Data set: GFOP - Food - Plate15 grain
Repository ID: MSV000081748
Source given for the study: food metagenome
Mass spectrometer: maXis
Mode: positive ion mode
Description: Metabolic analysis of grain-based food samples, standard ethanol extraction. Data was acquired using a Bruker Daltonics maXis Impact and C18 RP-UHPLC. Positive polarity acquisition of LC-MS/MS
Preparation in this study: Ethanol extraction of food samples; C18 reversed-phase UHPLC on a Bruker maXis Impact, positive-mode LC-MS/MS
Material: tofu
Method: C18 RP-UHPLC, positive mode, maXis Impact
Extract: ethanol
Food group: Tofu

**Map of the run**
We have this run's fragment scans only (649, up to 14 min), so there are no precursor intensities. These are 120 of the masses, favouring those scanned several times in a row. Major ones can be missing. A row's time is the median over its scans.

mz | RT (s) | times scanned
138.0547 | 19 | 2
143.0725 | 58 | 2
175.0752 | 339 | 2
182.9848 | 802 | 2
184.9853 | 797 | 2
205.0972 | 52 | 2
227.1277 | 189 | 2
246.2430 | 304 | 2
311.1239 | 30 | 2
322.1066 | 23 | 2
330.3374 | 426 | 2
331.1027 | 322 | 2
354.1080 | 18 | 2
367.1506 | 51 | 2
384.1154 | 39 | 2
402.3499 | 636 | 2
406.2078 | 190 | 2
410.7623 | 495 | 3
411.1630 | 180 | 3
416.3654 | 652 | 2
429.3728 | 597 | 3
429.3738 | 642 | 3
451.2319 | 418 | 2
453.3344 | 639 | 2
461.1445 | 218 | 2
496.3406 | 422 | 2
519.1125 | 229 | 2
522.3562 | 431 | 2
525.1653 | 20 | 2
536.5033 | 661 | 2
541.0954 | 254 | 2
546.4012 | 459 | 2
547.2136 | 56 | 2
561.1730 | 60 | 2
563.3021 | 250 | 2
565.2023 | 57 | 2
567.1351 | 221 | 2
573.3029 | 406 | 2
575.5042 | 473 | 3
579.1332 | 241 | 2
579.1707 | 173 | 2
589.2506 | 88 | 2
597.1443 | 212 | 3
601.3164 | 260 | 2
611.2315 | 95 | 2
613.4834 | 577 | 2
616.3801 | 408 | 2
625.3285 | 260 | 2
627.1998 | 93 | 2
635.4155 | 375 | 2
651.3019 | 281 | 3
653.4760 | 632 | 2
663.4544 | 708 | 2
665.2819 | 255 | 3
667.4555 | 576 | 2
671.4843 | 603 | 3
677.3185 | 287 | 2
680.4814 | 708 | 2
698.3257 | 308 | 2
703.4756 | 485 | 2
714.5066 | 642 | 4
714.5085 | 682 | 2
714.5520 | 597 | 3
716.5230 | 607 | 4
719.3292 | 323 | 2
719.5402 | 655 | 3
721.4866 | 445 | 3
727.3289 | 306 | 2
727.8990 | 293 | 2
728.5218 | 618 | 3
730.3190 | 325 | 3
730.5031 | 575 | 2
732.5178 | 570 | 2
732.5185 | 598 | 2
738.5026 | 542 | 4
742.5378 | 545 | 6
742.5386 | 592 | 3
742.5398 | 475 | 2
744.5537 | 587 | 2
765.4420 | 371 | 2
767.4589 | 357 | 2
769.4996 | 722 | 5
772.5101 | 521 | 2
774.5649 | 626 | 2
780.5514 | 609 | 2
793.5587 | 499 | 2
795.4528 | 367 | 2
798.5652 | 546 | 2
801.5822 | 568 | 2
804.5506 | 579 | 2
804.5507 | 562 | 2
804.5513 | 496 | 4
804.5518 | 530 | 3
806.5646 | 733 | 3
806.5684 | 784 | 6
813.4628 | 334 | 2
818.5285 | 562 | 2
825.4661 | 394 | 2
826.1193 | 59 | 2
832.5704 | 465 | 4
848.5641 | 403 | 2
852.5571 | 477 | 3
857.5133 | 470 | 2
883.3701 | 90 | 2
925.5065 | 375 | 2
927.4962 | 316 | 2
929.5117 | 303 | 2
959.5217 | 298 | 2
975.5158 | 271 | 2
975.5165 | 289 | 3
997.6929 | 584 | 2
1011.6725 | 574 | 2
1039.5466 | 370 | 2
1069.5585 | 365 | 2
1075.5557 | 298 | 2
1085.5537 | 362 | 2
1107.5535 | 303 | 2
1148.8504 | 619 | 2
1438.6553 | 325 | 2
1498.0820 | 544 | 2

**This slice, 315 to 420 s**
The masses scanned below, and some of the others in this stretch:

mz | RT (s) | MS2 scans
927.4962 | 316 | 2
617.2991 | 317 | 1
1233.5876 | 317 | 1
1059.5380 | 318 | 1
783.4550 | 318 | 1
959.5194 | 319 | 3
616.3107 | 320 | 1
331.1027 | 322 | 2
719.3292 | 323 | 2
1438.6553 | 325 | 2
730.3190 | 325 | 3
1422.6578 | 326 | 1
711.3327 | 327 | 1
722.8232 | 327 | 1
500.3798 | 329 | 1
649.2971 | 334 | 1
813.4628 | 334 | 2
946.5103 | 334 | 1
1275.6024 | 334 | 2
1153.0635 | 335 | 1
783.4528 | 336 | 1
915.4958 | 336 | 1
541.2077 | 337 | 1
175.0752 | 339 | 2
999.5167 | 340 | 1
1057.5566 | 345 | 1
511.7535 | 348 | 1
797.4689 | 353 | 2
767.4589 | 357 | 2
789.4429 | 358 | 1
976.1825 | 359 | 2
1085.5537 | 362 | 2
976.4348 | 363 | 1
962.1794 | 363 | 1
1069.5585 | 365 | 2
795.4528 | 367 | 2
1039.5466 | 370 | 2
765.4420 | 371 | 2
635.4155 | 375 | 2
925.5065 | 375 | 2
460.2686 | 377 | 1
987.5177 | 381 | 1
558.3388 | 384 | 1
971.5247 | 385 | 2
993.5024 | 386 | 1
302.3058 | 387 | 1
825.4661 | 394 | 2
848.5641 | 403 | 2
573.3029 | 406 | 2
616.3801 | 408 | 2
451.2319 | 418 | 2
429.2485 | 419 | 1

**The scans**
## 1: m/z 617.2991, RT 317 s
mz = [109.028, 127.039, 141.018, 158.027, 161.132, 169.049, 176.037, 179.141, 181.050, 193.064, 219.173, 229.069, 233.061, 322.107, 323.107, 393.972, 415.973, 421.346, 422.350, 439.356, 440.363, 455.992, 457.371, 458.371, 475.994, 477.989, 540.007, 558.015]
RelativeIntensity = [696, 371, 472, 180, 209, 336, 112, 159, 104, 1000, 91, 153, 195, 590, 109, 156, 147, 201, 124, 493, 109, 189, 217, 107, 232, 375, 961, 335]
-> Low-mass fragments fit 169.049 C8H9O4+, 161.132 C12H17+, 127.039 C6H7O3+, 109.028 C6H5O2+. No confident formula. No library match.

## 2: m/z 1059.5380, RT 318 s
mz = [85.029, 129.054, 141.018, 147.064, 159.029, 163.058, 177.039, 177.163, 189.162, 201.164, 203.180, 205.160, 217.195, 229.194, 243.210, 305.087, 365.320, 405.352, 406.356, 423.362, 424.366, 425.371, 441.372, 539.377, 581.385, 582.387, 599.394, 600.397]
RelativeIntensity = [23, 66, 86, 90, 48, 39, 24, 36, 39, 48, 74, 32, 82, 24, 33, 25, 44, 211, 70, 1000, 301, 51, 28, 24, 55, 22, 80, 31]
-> C52H83O22+; most likely C52H82O22 as [M+H]+. No structure assigned. Class: Prenol lipids.
Peak formulas, by exact mass:
- 599.394: C36H55O7+
- 423.362: C30H47O+
- 405.352: C30H45+
- 365.320: C27H41+
- 217.195: C16H25+
- 203.180: C15H23+
- 201.164: C15H21+
- 159.029: C6H7O5+
- 147.064: C6H11O4+
- 141.018: C6H5O4+
- 129.054: C6H9O3+

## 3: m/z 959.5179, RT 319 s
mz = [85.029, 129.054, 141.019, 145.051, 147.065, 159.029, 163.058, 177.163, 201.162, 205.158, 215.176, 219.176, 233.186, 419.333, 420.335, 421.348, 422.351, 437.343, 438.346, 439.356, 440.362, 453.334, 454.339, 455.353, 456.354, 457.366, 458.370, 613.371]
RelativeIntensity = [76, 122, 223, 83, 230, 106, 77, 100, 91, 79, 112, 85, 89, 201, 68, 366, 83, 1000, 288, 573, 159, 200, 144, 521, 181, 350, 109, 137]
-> The ion is C48H79O19+.
Peak formulas, by exact mass:
- 457.366: C30H49O3+
- 455.353: C30H47O3+
- 439.356: C30H47O2+
- 421.348: C30H45O+
- 205.158: C14H21O+
- 177.163: C13H21+
- 159.029: C6H7O5+
- 147.065: C6H11O4+
- 141.019: C6H5O4+
- 129.054: C6H9O3+
- 85.029: C4H5O2+

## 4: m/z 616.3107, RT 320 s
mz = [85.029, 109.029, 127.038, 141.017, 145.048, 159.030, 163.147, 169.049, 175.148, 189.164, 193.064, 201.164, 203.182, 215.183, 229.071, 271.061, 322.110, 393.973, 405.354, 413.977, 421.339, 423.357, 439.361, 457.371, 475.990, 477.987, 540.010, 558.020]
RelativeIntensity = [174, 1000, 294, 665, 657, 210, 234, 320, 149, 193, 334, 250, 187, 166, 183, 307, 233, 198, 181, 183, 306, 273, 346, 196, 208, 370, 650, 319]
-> Low-mass fragments fit 109.029 C6H5O2+, 85.029 C4H5O2+. No confident formula. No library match.

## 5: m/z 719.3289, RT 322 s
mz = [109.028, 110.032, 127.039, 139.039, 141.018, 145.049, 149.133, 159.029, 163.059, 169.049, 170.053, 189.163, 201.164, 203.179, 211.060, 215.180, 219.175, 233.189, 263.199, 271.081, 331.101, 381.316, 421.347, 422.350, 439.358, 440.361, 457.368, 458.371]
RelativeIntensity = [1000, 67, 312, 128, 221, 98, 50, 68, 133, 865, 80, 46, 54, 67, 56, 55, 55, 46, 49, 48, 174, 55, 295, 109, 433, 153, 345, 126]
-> Low-mass fragments fit 159.029 C6H7O5+, 145.049 C6H9O4+, 139.039 C7H7O3+, 127.039 C6H7O3+, 109.028 C6H5O2+. No confident formula. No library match.

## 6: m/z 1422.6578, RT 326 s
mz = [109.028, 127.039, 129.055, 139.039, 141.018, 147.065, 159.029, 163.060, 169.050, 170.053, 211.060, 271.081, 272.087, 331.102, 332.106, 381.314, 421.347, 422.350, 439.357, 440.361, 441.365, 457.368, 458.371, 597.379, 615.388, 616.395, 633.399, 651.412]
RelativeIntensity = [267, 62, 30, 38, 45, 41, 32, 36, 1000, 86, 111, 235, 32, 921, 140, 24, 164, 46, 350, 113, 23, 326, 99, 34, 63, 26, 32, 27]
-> Low-mass fragments fit 169.050 C8H9O4+, 127.039 C6H7O3+, 109.028 C6H5O2+. No confident formula. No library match.

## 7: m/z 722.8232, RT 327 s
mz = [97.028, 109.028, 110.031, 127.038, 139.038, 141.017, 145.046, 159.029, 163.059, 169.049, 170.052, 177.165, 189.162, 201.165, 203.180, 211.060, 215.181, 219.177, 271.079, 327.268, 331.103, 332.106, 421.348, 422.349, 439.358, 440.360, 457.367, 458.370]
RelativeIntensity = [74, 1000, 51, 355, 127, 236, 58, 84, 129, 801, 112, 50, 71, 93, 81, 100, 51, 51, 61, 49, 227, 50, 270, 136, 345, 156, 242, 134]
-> Low-mass fragments fit 109.028 C6H5O2+, 97.028 C5H5O2+. No confident formula. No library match.

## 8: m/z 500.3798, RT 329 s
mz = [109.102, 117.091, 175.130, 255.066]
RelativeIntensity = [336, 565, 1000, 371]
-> Best ion formula, uncertain: C24H54NO9+.

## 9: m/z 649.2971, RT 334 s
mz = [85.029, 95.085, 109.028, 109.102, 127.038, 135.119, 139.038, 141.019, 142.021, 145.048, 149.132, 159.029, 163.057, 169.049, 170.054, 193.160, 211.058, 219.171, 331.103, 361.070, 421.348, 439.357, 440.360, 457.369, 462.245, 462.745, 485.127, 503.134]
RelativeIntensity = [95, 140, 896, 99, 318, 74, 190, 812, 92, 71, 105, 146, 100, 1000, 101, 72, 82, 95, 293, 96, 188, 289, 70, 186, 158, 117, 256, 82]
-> Low-mass fragments fit 159.029 C6H7O5+, 149.132 C11H17+, 141.019 C6H5O4+, 109.102 C8H13+, 109.028 C6H5O2+, 95.085 C7H11+. No confident formula. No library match.

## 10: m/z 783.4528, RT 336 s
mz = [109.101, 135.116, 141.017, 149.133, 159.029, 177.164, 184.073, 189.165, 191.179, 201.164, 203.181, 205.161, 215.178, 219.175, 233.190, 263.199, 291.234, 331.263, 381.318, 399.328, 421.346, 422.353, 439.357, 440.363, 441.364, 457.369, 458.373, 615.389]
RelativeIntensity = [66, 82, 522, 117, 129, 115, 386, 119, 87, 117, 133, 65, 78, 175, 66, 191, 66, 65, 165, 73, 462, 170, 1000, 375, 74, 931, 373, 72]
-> Low-mass fragments fit 149.133 C11H17+, 109.101 C8H13+. No confident formula. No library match.

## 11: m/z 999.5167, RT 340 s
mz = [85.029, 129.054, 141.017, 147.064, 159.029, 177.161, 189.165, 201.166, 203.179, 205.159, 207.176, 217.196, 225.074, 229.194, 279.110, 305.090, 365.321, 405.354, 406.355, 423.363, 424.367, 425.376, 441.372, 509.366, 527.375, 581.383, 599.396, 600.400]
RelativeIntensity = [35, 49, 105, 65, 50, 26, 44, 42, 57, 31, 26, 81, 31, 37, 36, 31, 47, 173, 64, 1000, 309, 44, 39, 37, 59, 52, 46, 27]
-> C50H79O20+; most likely C50H78O20 as [M+H]+. No structure assigned.
Peak formulas, by exact mass:
- 599.396: C36H55O7+
- 581.383: C36H53O6+
- 425.376: C30H49O+
- 423.363: C30H47O+
- 365.321: C27H41+
- 203.179: C15H23+
- 189.165: C14H21+
- 159.029: C6H7O5+
- 129.054: C6H9O3+

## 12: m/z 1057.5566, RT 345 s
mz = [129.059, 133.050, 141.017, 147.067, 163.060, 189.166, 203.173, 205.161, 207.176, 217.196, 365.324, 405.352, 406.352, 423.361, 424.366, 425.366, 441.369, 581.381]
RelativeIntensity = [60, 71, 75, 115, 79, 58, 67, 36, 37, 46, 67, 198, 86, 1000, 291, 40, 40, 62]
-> Low-mass fragments fit 163.060 C6H11O5+, 147.067 C7H7N4+. No confident formula. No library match.

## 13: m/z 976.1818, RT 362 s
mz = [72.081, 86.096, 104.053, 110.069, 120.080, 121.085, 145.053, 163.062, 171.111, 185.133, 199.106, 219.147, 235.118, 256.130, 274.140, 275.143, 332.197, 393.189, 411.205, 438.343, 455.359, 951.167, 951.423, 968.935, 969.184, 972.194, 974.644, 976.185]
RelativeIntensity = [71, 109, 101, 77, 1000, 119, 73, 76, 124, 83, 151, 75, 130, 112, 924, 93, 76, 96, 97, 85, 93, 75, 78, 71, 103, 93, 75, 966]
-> Low-mass fragments fit 120.080 C8H10N+, 86.096 C5H12N+, 72.081 C4H10N+. Commonly read as 120.080 (phenylalanine immonium), though other structures fit. No confident formula. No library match.

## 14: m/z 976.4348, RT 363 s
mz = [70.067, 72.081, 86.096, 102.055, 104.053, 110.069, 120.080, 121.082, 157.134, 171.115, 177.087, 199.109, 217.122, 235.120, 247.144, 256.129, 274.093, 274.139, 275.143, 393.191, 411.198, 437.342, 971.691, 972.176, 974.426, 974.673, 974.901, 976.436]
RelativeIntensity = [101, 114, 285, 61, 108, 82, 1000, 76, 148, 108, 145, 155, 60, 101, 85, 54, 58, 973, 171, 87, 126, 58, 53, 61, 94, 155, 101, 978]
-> Low-mass fragments fit 102.055 C4H8NO2+, 86.096 C5H12N+, 72.081 C4H10N+. Commonly read as 86.096 (leucine or isoleucine immonium), though other structures fit. No confident formula. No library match.

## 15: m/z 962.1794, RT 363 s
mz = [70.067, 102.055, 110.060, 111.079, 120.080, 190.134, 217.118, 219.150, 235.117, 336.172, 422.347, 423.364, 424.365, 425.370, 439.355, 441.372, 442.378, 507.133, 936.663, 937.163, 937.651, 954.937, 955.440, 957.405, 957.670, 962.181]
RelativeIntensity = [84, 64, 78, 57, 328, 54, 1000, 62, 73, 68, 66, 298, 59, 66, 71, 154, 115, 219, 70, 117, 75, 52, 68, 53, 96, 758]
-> Low-mass fragments fit 120.080 C8H10N+, 110.060 C6H8NO+, 102.055 C4H8NO2+. Commonly read as 120.080 (phenylalanine immonium), though other structures fit. No confident formula. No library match.

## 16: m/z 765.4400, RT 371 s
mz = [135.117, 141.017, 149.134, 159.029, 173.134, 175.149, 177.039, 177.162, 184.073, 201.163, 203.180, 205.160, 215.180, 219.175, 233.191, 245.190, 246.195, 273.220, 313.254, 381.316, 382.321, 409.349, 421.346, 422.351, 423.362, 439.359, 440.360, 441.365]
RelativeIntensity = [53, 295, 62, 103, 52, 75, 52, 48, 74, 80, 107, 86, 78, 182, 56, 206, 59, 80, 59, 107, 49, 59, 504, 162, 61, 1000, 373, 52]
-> C41H65O13+; most likely C41H64O13 as [M+H]+. No structure assigned.
Peak formulas, by exact mass:
- 439.359: C30H47O2+
- 423.362: C30H47O+
- 421.346: C30H45O+
- 381.316: C27H41O+
- 273.220: C19H29O+
- 245.190: C17H25O+
- 215.180: C16H23+
- 203.180: C15H23+
- 201.163: C15H21+
- 177.039: C6H9O6+
- 175.149: C13H19+
- 159.029: C6H7O5+
- 135.117: C10H15+

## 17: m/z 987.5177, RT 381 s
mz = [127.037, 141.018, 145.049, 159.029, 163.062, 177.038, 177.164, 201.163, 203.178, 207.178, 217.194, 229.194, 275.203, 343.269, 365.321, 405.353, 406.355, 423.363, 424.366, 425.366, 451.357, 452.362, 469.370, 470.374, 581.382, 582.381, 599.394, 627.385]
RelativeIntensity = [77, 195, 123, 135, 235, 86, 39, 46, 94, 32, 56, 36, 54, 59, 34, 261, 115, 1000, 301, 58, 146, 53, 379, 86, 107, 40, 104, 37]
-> C49H79O20+; most likely C49H78O20 as [M+H]+. No structure assigned.
Peak formulas, by exact mass:
- 599.394: C36H55O7+
- 581.382: C36H53O6+
- 451.357: C31H47O2+
- 423.363: C30H47O+
- 405.353: C30H45+
- 217.194: C16H25+
- 201.163: C15H21+
- 177.038: C6H9O6+
- 159.029: C6H7O5+
- 145.049: C6H9O4+
- 141.018: C6H5O4+

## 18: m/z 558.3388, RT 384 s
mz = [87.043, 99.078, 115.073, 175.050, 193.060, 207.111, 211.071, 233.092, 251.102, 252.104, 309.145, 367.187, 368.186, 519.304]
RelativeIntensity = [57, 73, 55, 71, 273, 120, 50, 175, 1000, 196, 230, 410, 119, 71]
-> Best ion formula, uncertain: C27H48N3O9+.
Peak formulas, by exact mass:
- 367.187: C18H27N2O6+
- 309.145: C15H21N2O5+
- 251.102: C12H15N2O4+
- 233.092: C12H13N2O3+
- 211.071: C9H11N2O4+
- 193.060: C9H9N2O3+
- 175.050: C9H7N2O2+
- 87.043: C4H7O2+

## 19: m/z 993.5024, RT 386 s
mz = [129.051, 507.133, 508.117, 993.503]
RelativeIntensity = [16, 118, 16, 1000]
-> Best ion formula, uncertain: C49H78NaO19+.

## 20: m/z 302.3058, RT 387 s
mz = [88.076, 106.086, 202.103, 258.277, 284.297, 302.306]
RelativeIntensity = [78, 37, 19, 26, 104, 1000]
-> The ion is C18H40NO2+. A better scan would help confirm this.

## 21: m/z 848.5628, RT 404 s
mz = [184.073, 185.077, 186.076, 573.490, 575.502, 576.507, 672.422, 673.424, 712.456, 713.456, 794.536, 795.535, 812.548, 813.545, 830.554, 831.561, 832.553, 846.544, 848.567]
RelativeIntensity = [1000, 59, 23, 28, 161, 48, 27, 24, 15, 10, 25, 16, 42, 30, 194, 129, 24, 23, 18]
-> Best ion formula, uncertain: C44H83NO12P+.
Peak formulas, by exact mass:
- 848.567: precursor
- 831.561: C44H82NO11P+•
- 830.554: C44H81NO11P+ loss of H2O
- 575.502: C37H67O4+
- 184.073: C5H15NO4P+

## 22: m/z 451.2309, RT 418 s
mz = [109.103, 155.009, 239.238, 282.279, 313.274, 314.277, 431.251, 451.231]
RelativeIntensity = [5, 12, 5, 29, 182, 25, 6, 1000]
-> The ion is C22H36NaO8+. Another ion of the same compound would help confirm this.

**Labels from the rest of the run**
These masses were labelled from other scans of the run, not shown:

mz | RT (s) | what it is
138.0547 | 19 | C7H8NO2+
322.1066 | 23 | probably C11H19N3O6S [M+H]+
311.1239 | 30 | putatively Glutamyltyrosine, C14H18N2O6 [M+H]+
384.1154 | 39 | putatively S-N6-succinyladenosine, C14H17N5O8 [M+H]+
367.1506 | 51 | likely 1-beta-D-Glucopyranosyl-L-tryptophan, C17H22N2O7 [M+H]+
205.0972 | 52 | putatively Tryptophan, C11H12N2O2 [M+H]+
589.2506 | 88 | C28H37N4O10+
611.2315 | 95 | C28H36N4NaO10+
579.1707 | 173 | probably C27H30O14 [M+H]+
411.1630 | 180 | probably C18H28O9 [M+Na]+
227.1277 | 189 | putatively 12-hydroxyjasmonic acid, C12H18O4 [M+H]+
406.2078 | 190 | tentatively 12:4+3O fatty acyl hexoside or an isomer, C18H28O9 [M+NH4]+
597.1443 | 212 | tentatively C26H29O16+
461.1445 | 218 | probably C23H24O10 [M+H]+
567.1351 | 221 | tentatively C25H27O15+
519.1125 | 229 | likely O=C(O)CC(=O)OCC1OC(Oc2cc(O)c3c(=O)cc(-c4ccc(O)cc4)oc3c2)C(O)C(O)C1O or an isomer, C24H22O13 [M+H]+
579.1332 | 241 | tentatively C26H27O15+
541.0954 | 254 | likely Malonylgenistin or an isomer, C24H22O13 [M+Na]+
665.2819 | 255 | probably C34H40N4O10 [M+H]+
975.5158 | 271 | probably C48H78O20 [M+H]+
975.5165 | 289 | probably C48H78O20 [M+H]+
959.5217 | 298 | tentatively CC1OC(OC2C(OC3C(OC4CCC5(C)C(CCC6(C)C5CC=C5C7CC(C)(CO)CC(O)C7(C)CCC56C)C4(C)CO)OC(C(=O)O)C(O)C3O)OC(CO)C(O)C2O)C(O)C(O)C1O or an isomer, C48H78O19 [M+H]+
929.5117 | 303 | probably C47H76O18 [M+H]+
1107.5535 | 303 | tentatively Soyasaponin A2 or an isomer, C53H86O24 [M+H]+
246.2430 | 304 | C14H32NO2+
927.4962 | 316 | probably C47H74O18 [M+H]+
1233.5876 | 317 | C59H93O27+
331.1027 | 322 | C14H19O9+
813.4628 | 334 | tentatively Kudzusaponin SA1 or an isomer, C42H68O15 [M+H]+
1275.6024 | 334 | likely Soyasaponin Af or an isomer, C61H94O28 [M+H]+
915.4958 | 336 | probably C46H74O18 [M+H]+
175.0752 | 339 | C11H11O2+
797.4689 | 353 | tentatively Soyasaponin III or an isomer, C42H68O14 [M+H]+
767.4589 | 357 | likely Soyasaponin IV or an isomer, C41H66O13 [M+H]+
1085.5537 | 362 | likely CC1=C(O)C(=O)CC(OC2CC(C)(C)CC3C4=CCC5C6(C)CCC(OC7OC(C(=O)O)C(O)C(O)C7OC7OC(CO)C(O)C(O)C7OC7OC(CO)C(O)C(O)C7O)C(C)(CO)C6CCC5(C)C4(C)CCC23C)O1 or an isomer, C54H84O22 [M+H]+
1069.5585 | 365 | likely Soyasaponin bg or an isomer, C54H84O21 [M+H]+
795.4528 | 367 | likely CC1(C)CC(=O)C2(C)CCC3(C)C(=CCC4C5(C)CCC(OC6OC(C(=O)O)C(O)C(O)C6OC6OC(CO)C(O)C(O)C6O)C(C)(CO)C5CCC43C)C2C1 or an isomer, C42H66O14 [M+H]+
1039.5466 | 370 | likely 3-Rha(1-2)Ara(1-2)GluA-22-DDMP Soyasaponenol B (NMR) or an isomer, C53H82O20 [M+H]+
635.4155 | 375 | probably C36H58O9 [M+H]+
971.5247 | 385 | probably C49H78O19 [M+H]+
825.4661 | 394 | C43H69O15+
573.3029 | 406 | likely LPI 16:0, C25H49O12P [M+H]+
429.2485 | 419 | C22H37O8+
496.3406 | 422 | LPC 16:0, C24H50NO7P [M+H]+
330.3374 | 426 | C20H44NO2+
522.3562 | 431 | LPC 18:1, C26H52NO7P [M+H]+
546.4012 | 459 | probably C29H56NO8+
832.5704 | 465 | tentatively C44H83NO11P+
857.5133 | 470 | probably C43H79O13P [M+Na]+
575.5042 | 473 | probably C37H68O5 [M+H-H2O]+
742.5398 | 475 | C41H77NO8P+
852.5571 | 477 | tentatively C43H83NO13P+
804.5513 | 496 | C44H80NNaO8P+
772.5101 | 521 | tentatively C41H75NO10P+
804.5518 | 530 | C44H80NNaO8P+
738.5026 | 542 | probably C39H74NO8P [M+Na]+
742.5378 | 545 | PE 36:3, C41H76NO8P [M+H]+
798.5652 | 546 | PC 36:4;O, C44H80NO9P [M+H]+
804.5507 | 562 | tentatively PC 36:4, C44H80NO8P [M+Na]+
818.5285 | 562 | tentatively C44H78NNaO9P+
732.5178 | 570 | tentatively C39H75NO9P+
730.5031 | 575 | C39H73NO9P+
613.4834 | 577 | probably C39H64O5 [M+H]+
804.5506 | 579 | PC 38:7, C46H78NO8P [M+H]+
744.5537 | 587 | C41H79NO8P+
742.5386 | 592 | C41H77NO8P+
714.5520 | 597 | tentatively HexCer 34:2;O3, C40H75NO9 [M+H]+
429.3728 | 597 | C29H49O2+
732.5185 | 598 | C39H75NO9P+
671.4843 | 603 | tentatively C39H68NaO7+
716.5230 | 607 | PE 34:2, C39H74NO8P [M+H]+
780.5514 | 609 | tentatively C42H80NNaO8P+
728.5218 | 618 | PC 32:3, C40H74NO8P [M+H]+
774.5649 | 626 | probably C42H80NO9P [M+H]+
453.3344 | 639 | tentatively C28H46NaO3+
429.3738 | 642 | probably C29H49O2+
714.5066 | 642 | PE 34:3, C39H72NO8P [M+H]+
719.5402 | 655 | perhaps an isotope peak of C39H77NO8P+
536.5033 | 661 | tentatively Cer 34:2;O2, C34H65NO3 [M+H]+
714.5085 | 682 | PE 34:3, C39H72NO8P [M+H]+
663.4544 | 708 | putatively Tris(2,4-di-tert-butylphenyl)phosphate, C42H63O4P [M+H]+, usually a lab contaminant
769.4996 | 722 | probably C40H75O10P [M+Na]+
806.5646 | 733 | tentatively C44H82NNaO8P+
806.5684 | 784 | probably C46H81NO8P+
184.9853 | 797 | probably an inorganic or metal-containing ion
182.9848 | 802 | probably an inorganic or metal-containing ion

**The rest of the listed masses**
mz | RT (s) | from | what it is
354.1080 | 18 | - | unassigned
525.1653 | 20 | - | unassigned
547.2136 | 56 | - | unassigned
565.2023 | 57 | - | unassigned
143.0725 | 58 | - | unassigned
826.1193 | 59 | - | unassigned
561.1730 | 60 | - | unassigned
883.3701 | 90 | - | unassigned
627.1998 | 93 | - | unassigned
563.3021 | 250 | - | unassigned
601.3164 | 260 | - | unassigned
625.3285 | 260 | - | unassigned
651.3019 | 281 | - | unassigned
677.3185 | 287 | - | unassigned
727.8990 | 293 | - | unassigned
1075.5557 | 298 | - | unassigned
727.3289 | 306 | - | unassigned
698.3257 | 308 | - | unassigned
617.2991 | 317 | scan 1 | unassigned
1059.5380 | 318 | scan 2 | probably C52H82O22 [M+H]+
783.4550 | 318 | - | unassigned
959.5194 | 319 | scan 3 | C48H79O19+
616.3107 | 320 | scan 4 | unassigned
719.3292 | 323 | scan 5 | unassigned
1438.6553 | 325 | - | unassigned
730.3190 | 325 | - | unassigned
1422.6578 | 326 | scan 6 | unassigned
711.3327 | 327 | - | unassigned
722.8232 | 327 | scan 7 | unassigned
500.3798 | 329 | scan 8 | tentatively C24H54NO9+
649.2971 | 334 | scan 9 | unassigned
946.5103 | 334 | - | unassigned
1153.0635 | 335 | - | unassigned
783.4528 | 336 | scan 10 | unassigned
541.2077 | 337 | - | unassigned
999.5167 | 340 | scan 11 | probably C50H78O20 [M+H]+
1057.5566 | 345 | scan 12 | unassigned
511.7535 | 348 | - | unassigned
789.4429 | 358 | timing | probably [M+Na]+ of the molecule that gives 767.4589 (likely Soyasaponin IV or an isomer)
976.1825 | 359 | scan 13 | unassigned
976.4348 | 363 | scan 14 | unassigned
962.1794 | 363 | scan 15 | unassigned
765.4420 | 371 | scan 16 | probably C41H64O13 [M+H]+
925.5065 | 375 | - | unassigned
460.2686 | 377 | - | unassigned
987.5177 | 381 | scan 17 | probably C49H78O20 [M+H]+
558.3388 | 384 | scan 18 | tentatively C27H48N3O9+
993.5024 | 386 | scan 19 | tentatively C49H78NaO19+
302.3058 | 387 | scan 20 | probably C18H40NO2+
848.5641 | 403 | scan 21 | tentatively C44H83NO12P+
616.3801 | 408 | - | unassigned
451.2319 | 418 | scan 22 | probably C22H36NaO8+
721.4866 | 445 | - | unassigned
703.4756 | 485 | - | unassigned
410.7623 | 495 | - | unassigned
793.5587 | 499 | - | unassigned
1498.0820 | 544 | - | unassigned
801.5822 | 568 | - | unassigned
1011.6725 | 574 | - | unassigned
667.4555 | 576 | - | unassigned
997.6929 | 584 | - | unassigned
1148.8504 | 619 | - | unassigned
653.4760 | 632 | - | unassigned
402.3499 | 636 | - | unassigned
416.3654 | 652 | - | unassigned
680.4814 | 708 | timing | probably [M+NH4]+ of the molecule that gives 663.4544 (putatively Tris(2,4-di-tert-butylphenyl)phosphate), usually a lab contaminant

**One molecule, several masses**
- At 357 s, 2 masses probably come from one molecule, likely Soyasaponin IV or an isomer (C41H66O13): 767.4589 [M+H]+ and 789.4429 [M+Na]+.
- At 708 s, 2 masses probably come from one molecule, putatively Tris(2,4-di-tert-butylphenyl)phosphate (C42H63O4P), usually a lab contaminant: 663.4544 [M+H]+ and 680.4814 [M+NH4]+.